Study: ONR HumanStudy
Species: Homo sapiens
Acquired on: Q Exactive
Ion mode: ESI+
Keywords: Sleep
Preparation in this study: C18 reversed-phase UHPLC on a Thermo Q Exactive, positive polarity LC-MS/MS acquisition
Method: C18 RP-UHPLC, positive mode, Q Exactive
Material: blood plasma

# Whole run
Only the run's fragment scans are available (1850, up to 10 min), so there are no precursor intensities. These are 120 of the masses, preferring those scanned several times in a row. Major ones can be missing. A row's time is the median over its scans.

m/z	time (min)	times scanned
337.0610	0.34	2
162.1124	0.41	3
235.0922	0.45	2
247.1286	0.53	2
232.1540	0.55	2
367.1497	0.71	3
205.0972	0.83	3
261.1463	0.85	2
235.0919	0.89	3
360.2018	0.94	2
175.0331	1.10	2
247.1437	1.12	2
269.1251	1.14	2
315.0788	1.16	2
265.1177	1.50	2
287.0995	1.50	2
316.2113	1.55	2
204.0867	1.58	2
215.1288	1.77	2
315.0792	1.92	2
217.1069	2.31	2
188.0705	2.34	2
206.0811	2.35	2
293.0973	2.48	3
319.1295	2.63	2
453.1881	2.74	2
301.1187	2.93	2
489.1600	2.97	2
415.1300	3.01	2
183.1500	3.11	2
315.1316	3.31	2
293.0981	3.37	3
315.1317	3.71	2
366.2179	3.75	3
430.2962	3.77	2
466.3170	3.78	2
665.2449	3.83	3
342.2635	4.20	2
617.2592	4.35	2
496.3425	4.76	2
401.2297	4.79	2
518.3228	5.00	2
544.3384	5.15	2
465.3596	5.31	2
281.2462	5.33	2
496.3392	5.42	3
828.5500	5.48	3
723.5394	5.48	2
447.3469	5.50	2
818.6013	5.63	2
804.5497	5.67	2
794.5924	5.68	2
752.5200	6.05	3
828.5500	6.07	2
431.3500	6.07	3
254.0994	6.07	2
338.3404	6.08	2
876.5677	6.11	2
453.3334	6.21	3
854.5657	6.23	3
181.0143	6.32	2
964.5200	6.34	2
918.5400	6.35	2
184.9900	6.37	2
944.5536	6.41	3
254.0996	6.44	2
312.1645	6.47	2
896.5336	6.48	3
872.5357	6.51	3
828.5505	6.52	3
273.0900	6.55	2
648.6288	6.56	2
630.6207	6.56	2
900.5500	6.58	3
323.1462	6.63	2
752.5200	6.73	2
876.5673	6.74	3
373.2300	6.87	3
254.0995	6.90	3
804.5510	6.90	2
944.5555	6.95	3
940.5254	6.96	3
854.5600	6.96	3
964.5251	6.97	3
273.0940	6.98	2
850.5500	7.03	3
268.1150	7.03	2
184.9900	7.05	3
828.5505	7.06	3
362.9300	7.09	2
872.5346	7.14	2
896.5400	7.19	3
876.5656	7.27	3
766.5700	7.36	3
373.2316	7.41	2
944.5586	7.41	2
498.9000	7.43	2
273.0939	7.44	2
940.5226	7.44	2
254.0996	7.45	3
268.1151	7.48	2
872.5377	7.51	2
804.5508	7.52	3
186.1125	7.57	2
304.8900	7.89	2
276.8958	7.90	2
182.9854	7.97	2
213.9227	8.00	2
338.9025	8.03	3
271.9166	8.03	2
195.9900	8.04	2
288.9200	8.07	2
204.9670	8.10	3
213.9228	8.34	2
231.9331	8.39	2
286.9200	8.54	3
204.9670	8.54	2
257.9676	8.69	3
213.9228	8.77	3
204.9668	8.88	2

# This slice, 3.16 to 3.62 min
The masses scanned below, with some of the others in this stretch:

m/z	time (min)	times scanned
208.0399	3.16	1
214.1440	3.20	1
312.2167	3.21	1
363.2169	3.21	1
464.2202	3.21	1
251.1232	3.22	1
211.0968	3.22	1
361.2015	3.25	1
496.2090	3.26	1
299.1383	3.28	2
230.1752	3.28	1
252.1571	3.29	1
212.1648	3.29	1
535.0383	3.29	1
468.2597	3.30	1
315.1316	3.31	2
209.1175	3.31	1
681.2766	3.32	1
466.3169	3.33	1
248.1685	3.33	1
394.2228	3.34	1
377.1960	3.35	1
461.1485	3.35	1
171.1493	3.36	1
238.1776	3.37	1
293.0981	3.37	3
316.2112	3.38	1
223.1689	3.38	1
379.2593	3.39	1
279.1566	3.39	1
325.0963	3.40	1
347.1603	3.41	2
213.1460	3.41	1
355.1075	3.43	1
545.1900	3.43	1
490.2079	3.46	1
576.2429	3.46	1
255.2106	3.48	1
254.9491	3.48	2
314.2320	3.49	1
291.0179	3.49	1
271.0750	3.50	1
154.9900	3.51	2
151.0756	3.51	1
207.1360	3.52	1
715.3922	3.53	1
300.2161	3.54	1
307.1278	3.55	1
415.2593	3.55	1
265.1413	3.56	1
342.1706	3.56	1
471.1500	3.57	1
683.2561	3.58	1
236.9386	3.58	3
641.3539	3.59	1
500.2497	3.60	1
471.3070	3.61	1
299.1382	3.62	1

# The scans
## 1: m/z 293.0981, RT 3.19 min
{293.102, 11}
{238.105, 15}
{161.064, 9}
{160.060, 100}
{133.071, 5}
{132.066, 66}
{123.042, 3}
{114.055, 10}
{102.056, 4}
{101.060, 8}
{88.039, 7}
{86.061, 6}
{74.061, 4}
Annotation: Level 2: EDTA | C10H16N2O8 | [M+H]+ | C(=O)(O)CN(CCN(CC(=O)O)CC(=O)O)CC(=O)O. Belongs to Organic acids and derivatives > Carboxylic acids and derivatives.
Peak assignments: 74.061 C3H8NO+; 86.061 C4H8NO+; 88.039 C3H6NO2+; 102.056 C4H8NO2+ (C6H9NO6 lost); 114.055 C5H8NO2+ (C5H9NO6 lost); 132.066 C5H10NO3+ (C5H7NO5 lost); 160.060 C6H10NO4+ (*CCN(CC(=O)O)CC(=O)O)

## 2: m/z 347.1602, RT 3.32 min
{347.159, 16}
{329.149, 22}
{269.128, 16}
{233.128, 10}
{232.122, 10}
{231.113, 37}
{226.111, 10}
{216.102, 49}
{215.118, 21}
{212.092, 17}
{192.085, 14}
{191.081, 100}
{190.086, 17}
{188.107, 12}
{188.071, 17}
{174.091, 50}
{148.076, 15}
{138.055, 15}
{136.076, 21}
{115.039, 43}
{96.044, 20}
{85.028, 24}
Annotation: Tentative composition C18H23N2O5+.
Peak assignments: 85.028 C4H5O2+; 96.044 C5H6NO+; 115.039 C5H7O3+; 136.076 C8H10NO+; 138.055 C7H8NO2+; 148.076 C9H10NO+ (C9H13NO4 lost); 174.091 C11H12NO+ (C7H11NO4 lost); 188.071 C11H10NO2+ (C7H13NO3 lost); 188.107 C12H14NO+ (C6H9NO4 lost); 190.086 C11H12NO2+ (C7H11NO3 lost); 191.081 C10H11N2O2+ (C8H12O3 lost); 212.092 C10H14NO4+ (C8H9NO lost); 215.118 C13H15N2O+ (C5H8O4 lost); 216.102 C13H14NO2+ (C5H9NO3 lost); 231.113 C13H15N2O2+ (C5H8O3 lost); 233.128 C13H17N2O2+ (C5H6O3 lost); 269.128 C16H17N2O2+ (C2H6O3 lost); 329.149 C18H21N2O4+ (H2O lost); 347.159 C18H23N2O5+ (precursor)

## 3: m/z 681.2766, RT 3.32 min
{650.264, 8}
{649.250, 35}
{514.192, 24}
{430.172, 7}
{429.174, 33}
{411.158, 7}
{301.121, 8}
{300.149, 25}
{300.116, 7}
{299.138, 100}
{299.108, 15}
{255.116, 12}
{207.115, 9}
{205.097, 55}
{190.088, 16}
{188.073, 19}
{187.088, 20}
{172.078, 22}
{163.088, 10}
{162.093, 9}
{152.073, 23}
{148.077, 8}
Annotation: Neutral losses: CH4O to 649.250.

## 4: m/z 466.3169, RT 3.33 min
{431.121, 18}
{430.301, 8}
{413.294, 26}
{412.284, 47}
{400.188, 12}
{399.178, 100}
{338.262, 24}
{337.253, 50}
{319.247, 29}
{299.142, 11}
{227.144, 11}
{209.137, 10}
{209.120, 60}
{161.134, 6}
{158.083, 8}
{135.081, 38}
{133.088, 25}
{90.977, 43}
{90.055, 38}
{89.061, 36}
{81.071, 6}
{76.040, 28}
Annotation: Tentative composition C26H44NO6+. Likely class: Steroids and steroid derivatives. This scan alone may not settle the call.
Peak assignments: 81.071 C6H9+; 135.081 C9H11O+; 209.120 C15H15N+•; 227.144 C16H19O+; 319.247 C17H35O5+ (C9H9NO lost); 337.253 C24H33O+; 338.262 C24H34O+•; 412.284 C26H38NO3+ (3 H2O lost); 413.294 C26H39NO3+•

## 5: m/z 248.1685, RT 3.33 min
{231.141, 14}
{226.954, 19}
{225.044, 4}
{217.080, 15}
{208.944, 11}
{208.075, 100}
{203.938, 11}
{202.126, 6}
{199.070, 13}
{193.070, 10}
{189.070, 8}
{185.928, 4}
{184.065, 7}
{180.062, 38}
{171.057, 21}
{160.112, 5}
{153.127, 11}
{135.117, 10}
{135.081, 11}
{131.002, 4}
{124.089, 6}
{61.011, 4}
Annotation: Neutral losses: NH3 to 231.141.

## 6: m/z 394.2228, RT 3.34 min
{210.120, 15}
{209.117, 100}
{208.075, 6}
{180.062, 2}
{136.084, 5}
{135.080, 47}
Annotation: [M+NH4]+ of C21H28O6. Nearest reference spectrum Bisphenol A bis(2,3-dihydroxypropyl) ether, CC(C)(c1ccc(OCC(O)CO)cc1)c1ccc(OCC(O)CO)cc1; the fit is partial, so an isomer is as likely. Compound class: Benzenoids / Benzene and substituted derivatives.
Peak assignments: 135.080 C9H11O+; 209.117 C12H17O3+ (C9H15NO3 lost)

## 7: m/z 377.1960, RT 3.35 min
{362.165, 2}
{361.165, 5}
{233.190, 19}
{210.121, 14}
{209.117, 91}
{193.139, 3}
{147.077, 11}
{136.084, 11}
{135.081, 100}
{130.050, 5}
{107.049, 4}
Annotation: Comes out with scan 6, and the two masses fit one molecule, C21H28O6, as [M+NH4]+ there and [M+H]+ here. Likely Bisphenol A bis(2,3-dihydroxypropyl) ether, CC(C)(c1ccc(OCC(O)CO)cc1)c1ccc(OCC(O)CO)cc1 (C21H28O6, [M+H]+). Likely class: Benzene and substituted derivatives.
Ranked candidates for C21H28O6 [M+H]+: 83% Bisphenol A bis(2,3-dihydroxypropyl) ether, CC(C)(c1ccc(OCC(O)CO)cc1)c1ccc(OCC(O)CO)cc1; 17% something else
Peak assignments: 107.049 C7H7O+; 135.081 C9H11O+; 209.117 C12H17O3+ (*C(C)(C)c1ccc(OCC(O)CO)cc1); 233.190 C16H25O+ (C5H4O5 lost); 361.165 C20H25O6+ (CH4 lost)

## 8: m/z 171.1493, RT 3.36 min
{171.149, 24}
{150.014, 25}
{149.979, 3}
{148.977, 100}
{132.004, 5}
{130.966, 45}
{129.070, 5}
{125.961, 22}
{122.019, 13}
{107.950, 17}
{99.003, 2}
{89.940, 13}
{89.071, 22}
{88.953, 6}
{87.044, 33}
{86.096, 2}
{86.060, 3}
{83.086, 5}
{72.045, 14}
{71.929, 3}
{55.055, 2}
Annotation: Tentative composition C9H19N2O+. Much of the strong signal is not assigned to this ion.

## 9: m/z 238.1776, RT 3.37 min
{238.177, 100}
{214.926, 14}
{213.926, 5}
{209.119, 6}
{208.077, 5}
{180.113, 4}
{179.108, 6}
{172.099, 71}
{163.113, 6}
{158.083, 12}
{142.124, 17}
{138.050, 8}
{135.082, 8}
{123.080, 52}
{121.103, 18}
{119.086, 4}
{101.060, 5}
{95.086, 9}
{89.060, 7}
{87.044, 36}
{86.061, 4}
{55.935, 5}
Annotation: The ion is C12H25NNaO2+. This ion alone may not settle the call.

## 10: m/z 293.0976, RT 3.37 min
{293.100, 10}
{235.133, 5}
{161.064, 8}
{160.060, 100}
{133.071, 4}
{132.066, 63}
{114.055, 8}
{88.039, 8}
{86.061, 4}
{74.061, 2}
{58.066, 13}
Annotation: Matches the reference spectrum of EDTA. Formula C10H16N2O8, ion [M+H]+, structure O=C(O)CN(CCN(CC(=O)O)CC(=O)O)CC(=O)O. Belongs to Organic acids and derivatives / Carboxylic acids and derivatives.
Peak assignments: 74.061 C3H8NO+; 86.061 C4H8NO+; 88.039 C3H6NO2+; 114.055 C5H8NO2+ (C5H9NO6 lost); 132.066 C5H10NO3+ (C5H7NO5 lost); 160.060 C6H10NO4+ (*CCN(CC(=O)O)CC(=O)O); 293.100 C10H17N2O8+ (precursor)

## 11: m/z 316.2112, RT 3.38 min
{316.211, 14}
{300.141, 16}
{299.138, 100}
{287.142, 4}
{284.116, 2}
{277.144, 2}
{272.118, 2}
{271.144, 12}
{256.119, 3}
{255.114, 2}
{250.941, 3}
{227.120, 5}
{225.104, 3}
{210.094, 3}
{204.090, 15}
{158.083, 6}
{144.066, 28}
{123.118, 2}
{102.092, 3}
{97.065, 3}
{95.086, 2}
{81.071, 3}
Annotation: The ion is C16H30NO5+. This scan alone may not settle the call. Much of the strong signal is not assigned to this ion.

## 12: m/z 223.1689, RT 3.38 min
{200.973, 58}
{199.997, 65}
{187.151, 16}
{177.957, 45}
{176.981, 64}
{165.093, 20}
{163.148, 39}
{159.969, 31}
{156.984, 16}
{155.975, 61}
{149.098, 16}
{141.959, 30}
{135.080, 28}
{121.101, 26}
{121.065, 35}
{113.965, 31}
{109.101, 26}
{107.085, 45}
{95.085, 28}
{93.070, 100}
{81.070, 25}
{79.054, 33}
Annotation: The ion is C14H23O2+. Much of the strong signal is not assigned to this ion.

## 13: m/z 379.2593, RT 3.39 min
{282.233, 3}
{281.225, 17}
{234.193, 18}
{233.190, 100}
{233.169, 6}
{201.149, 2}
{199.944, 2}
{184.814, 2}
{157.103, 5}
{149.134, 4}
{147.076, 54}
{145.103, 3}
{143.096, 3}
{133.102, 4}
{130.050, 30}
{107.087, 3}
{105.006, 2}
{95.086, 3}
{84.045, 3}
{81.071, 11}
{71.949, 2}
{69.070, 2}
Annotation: Candidate ion formulas, none certain: C21H35N2O4+, score 0.58. The first would be C21H34N2O4 as [M+H]+. Assuming C21H35N2O4+: fragments: 233.190 C16H25O+, 147.076 C5H11N2O3+, 130.050 C5H8NO3+, 81.071 C6H9+.

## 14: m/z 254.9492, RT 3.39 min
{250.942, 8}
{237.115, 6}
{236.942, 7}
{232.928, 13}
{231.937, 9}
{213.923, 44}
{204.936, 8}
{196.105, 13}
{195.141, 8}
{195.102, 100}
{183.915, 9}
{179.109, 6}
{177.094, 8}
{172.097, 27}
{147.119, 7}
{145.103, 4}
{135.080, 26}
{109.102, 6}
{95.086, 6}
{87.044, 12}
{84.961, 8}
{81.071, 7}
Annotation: Probably not a sample metabolite as such: iron adduct ion, FeC4H9NO6S+.

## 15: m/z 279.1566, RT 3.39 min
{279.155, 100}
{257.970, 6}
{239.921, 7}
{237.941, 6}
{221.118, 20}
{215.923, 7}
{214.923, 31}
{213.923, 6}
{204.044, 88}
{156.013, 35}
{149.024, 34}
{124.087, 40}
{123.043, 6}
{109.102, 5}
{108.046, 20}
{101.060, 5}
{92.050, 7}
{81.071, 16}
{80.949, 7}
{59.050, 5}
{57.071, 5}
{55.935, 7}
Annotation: Fragments with one fitting formula: 101.060 C5H9O2+, 92.050 C6H6N+, 81.071 C6H9+, 59.050 C3H7O+, 57.071 C4H9+.

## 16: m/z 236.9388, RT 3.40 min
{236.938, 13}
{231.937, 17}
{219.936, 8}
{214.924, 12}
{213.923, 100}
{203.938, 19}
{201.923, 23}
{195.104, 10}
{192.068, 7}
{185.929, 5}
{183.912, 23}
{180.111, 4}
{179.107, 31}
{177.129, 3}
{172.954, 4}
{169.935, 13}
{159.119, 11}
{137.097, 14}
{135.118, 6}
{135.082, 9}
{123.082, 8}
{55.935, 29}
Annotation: Reads as inorganic or metal-containing ion.

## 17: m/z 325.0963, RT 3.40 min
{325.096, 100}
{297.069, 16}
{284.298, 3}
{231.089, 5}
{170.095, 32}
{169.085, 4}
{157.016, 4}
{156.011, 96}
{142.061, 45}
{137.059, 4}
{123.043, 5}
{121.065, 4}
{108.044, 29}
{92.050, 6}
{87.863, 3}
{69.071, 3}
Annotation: Likely formula C13H16N4O4S ([M+H]+, ion C13H17N4O4S+). Likely class: Benzene and substituted derivatives.
Ranked candidates for C13H16N4O4S [M+H]+: 9% CCOc1nc(NS(=O)(=O)c2ccc(N)cc2)cc(OC)n1 (in silico); 5% CCOc1cc(NS(=O)(=O)c2ccc(N)cc2)nc(OC)n1 (in silico); 3% CCOc1cc(OC)nc(NS(=O)(=O)c2ccc(N)cc2)n1 (in silico); 83% something else
Peak assignments: 92.050 C6H6N+; 108.044 C6H6NO+; 121.065 C8H9O+; 142.061 C5H8N3O2+ (C8H9NO2S lost); 156.011 C6H6NO2S+ (C7H11N3O2 lost); 325.096 C13H17N4O4S+ (precursor)

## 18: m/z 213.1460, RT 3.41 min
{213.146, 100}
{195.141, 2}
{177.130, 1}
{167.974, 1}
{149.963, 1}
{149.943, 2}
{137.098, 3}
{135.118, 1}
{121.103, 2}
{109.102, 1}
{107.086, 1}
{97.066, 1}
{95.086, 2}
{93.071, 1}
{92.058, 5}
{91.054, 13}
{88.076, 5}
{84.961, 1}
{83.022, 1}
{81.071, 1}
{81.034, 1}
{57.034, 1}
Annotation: The ion is C10H22NaO3+. This ion alone may not settle the call.

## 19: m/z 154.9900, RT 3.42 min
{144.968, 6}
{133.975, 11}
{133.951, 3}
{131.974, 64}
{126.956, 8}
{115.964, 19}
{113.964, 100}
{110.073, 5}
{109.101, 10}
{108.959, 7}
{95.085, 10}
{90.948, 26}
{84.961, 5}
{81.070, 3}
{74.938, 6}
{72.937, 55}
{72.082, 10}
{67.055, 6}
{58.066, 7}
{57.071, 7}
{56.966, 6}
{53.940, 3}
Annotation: Reads as inorganic or metal-containing ion. This scan alone may not settle the call.

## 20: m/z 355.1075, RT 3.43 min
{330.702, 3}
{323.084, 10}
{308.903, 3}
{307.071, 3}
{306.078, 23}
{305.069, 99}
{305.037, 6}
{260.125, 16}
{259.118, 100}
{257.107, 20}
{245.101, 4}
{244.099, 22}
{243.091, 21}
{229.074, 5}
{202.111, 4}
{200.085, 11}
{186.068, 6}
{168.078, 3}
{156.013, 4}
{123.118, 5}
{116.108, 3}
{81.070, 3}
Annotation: Likely formula C14H18N4O5S ([M+H]+, ion C14H19N4O5S+).
Peak assignments: 200.085 C8H14N3OS+ (C6H5NO4 lost); 229.074 C8H13N4O2S+ (C6H6O3 lost); 243.091 C9H15N4O2S+ (C5H4O3 lost); 257.107 C10H17N4O2S+ (C4H2O3 lost); 259.118 C13H15N4O2+ (CH4O3S lost); 305.069 C13H13N4O3S+; 306.078 C13H14N4O3S+•

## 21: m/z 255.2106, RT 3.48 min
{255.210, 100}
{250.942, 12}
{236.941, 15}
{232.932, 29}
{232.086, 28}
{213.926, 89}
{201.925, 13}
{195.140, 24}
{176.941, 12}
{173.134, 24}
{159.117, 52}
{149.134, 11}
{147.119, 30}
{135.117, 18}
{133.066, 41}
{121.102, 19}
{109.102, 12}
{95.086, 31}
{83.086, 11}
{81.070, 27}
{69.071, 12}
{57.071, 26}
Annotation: Tentative composition C19H27+. This spectrum alone may not be enough to confirm it.

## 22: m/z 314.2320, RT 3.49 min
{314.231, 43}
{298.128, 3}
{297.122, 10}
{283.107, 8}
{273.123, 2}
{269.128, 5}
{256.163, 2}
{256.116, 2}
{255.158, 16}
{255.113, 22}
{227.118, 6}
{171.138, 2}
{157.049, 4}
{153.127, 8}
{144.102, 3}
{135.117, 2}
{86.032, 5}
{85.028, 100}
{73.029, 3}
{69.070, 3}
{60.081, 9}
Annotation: Lipid: CAR 10:1 (C17H31NO4, [M+H]+).
Peak assignments: 60.081 C3H10N+; 85.028 C4H5O2+; 153.127 C10H17O+ (C7H15NO3 lost); 157.049 C7H9O4+ (C10H23N lost); 255.158 C14H23O4+ (C3H9N lost); 314.231 C17H32NO4+ (precursor)

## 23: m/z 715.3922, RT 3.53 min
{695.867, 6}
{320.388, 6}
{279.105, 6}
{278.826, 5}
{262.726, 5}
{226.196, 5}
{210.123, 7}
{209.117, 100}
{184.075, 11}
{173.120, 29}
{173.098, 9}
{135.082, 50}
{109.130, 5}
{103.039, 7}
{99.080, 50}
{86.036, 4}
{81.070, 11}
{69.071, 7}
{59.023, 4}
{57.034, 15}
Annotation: Fragments with one fitting formula: 103.039 C4H7O3+, 81.070 C6H9+, 69.071 C5H9+, 57.034 C3H5O+.

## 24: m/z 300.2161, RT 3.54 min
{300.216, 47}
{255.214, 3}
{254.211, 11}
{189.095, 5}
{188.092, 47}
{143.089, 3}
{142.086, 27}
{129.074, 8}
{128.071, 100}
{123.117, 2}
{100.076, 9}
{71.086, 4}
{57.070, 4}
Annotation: Likely formula C16H29NO4 ([M+H]+, ion C16H30NO4+). Likely class: Carboxylic acids and derivatives.
Ranked candidates for C16H29NO4 [M+H]+: 22% 4-(2-ethylhexoxy)-4-oxo-2-pyrrolidin-1-ylbutanoic acid, CCCCC(CC)COC(=O)CC(C(=O)O)N1CCCC1; 8% CCCCC(CC)COC(=O)CCN1CCCC1C(=O)O (in silico); 70% something else
Peak assignments: 71.086 C5H11+; 100.076 C5H10NO+; 128.071 C6H10NO2+ (C10H20O2 lost); 142.086 C7H12NO2+ (C9H18O2 lost); 188.092 C8H14NO4+ (C8H16 lost); 254.211 C15H28NO2+ (CH2O2 lost); 300.216 C16H30NO4+ (precursor)

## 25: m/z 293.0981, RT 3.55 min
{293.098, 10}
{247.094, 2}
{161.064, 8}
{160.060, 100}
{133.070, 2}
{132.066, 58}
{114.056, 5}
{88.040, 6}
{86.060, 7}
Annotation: C10H16N2O8, seen as [M+H]+. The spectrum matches EDTA, OC(=O)CN(CCN(CC(=O)O)CC(=O)O)CC(=O)O (MSI level 2). Class: Organic acids and derivatives / Carboxylic acids and derivatives.
Peak assignments: 86.060 C4H8NO+; 88.040 C3H6NO2+; 132.066 C5H10NO3+ (C5H7NO5 lost); 160.060 C6H10NO4+ (*CCN(CC(=O)O)CC(=O)O); 247.094 C9H15N2O6+ (CH2O2 lost); 293.098 C10H17N2O8+ (precursor)

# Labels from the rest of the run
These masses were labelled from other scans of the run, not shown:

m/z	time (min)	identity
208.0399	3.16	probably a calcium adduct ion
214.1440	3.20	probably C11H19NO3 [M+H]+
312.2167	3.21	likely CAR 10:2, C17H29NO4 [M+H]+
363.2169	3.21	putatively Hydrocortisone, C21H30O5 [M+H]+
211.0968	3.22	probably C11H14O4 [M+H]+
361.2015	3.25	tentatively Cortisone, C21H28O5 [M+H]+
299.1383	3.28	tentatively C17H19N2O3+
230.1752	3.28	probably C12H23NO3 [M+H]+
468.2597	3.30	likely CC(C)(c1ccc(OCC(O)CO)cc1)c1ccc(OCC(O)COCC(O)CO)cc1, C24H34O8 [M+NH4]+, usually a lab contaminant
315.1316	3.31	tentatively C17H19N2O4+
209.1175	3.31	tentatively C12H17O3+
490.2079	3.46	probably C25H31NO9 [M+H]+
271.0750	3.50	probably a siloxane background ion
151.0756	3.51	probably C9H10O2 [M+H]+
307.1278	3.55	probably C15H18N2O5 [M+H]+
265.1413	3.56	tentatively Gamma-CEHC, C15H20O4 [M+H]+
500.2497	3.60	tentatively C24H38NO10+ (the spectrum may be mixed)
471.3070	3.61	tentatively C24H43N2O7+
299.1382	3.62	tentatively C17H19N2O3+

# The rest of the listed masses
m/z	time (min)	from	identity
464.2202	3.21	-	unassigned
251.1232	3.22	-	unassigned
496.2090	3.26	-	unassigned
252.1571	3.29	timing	probably [M+Na]+ of the molecule that gives 230.1752 (C12H23NO3)
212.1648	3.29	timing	probably [M+H-H2O]+ of the molecule that gives 230.1752 (C12H23NO3)
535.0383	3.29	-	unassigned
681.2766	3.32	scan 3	unassigned
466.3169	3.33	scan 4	tentatively C26H44NO6+
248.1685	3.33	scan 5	unassigned
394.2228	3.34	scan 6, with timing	probably [M+NH4]+ of the molecule that gives 377.1960 (likely Bisphenol A bis(2,3-dihydroxypropyl) ether), usually a lab contaminant
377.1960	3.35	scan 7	likely Bisphenol A bis(2,3-dihydroxypropyl) ether, C21H28O6 [M+H]+, usually a lab contaminant
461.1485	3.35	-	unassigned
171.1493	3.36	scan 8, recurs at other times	tentatively C9H19N2O+ (the spectrum may be mixed) (perhaps background, or a peak's tail)
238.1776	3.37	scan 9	probably C12H25NNaO2+
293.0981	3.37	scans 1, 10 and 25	putatively EDTA, C10H16N2O8 [M+H]+, usually a lab contaminant
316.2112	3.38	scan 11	probably C16H30NO5+ (the spectrum may be mixed)
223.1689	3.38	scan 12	probably C14H23O2+ (the spectrum may be mixed)
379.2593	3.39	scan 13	unassigned
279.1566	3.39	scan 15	unassigned
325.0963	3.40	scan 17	probably C13H16N4O4S [M+H]+
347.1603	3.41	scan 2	tentatively C18H23N2O5+
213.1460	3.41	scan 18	probably C10H22NaO3+
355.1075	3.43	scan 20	probably C14H18N4O5S [M+H]+
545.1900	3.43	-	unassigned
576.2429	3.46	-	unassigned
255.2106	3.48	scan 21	tentatively C19H27+
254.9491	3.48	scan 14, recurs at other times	probably an iron adduct ion (perhaps background, or a peak's tail)
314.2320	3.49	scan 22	CAR 10:1, C17H31NO4 [M+H]+
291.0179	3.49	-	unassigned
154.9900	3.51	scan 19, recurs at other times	probably an inorganic or metal-containing ion (perhaps background, or a peak's tail)
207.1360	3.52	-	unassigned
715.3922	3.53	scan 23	unassigned
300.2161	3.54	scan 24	probably C16H29NO4 [M+H]+
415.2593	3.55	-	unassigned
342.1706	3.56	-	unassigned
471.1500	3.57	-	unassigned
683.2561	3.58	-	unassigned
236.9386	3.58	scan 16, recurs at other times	probably an inorganic or metal-containing ion (perhaps background, or a peak's tail)
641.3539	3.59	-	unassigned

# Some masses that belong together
- At 3.28 min, 3 masses probably come from one molecule, C12H23NO3: 230.1752 [M+H]+, 252.1571 [M+Na]+ and 212.1648 [M+H-H2O]+.
- At 3.35 min, 2 masses probably come from one molecule, likely Bisphenol A bis(2,3-dihydroxypropyl) ether (C21H28O6), usually a lab contaminant: 377.1960 [M+H]+ and 394.2228 [M+NH4]+.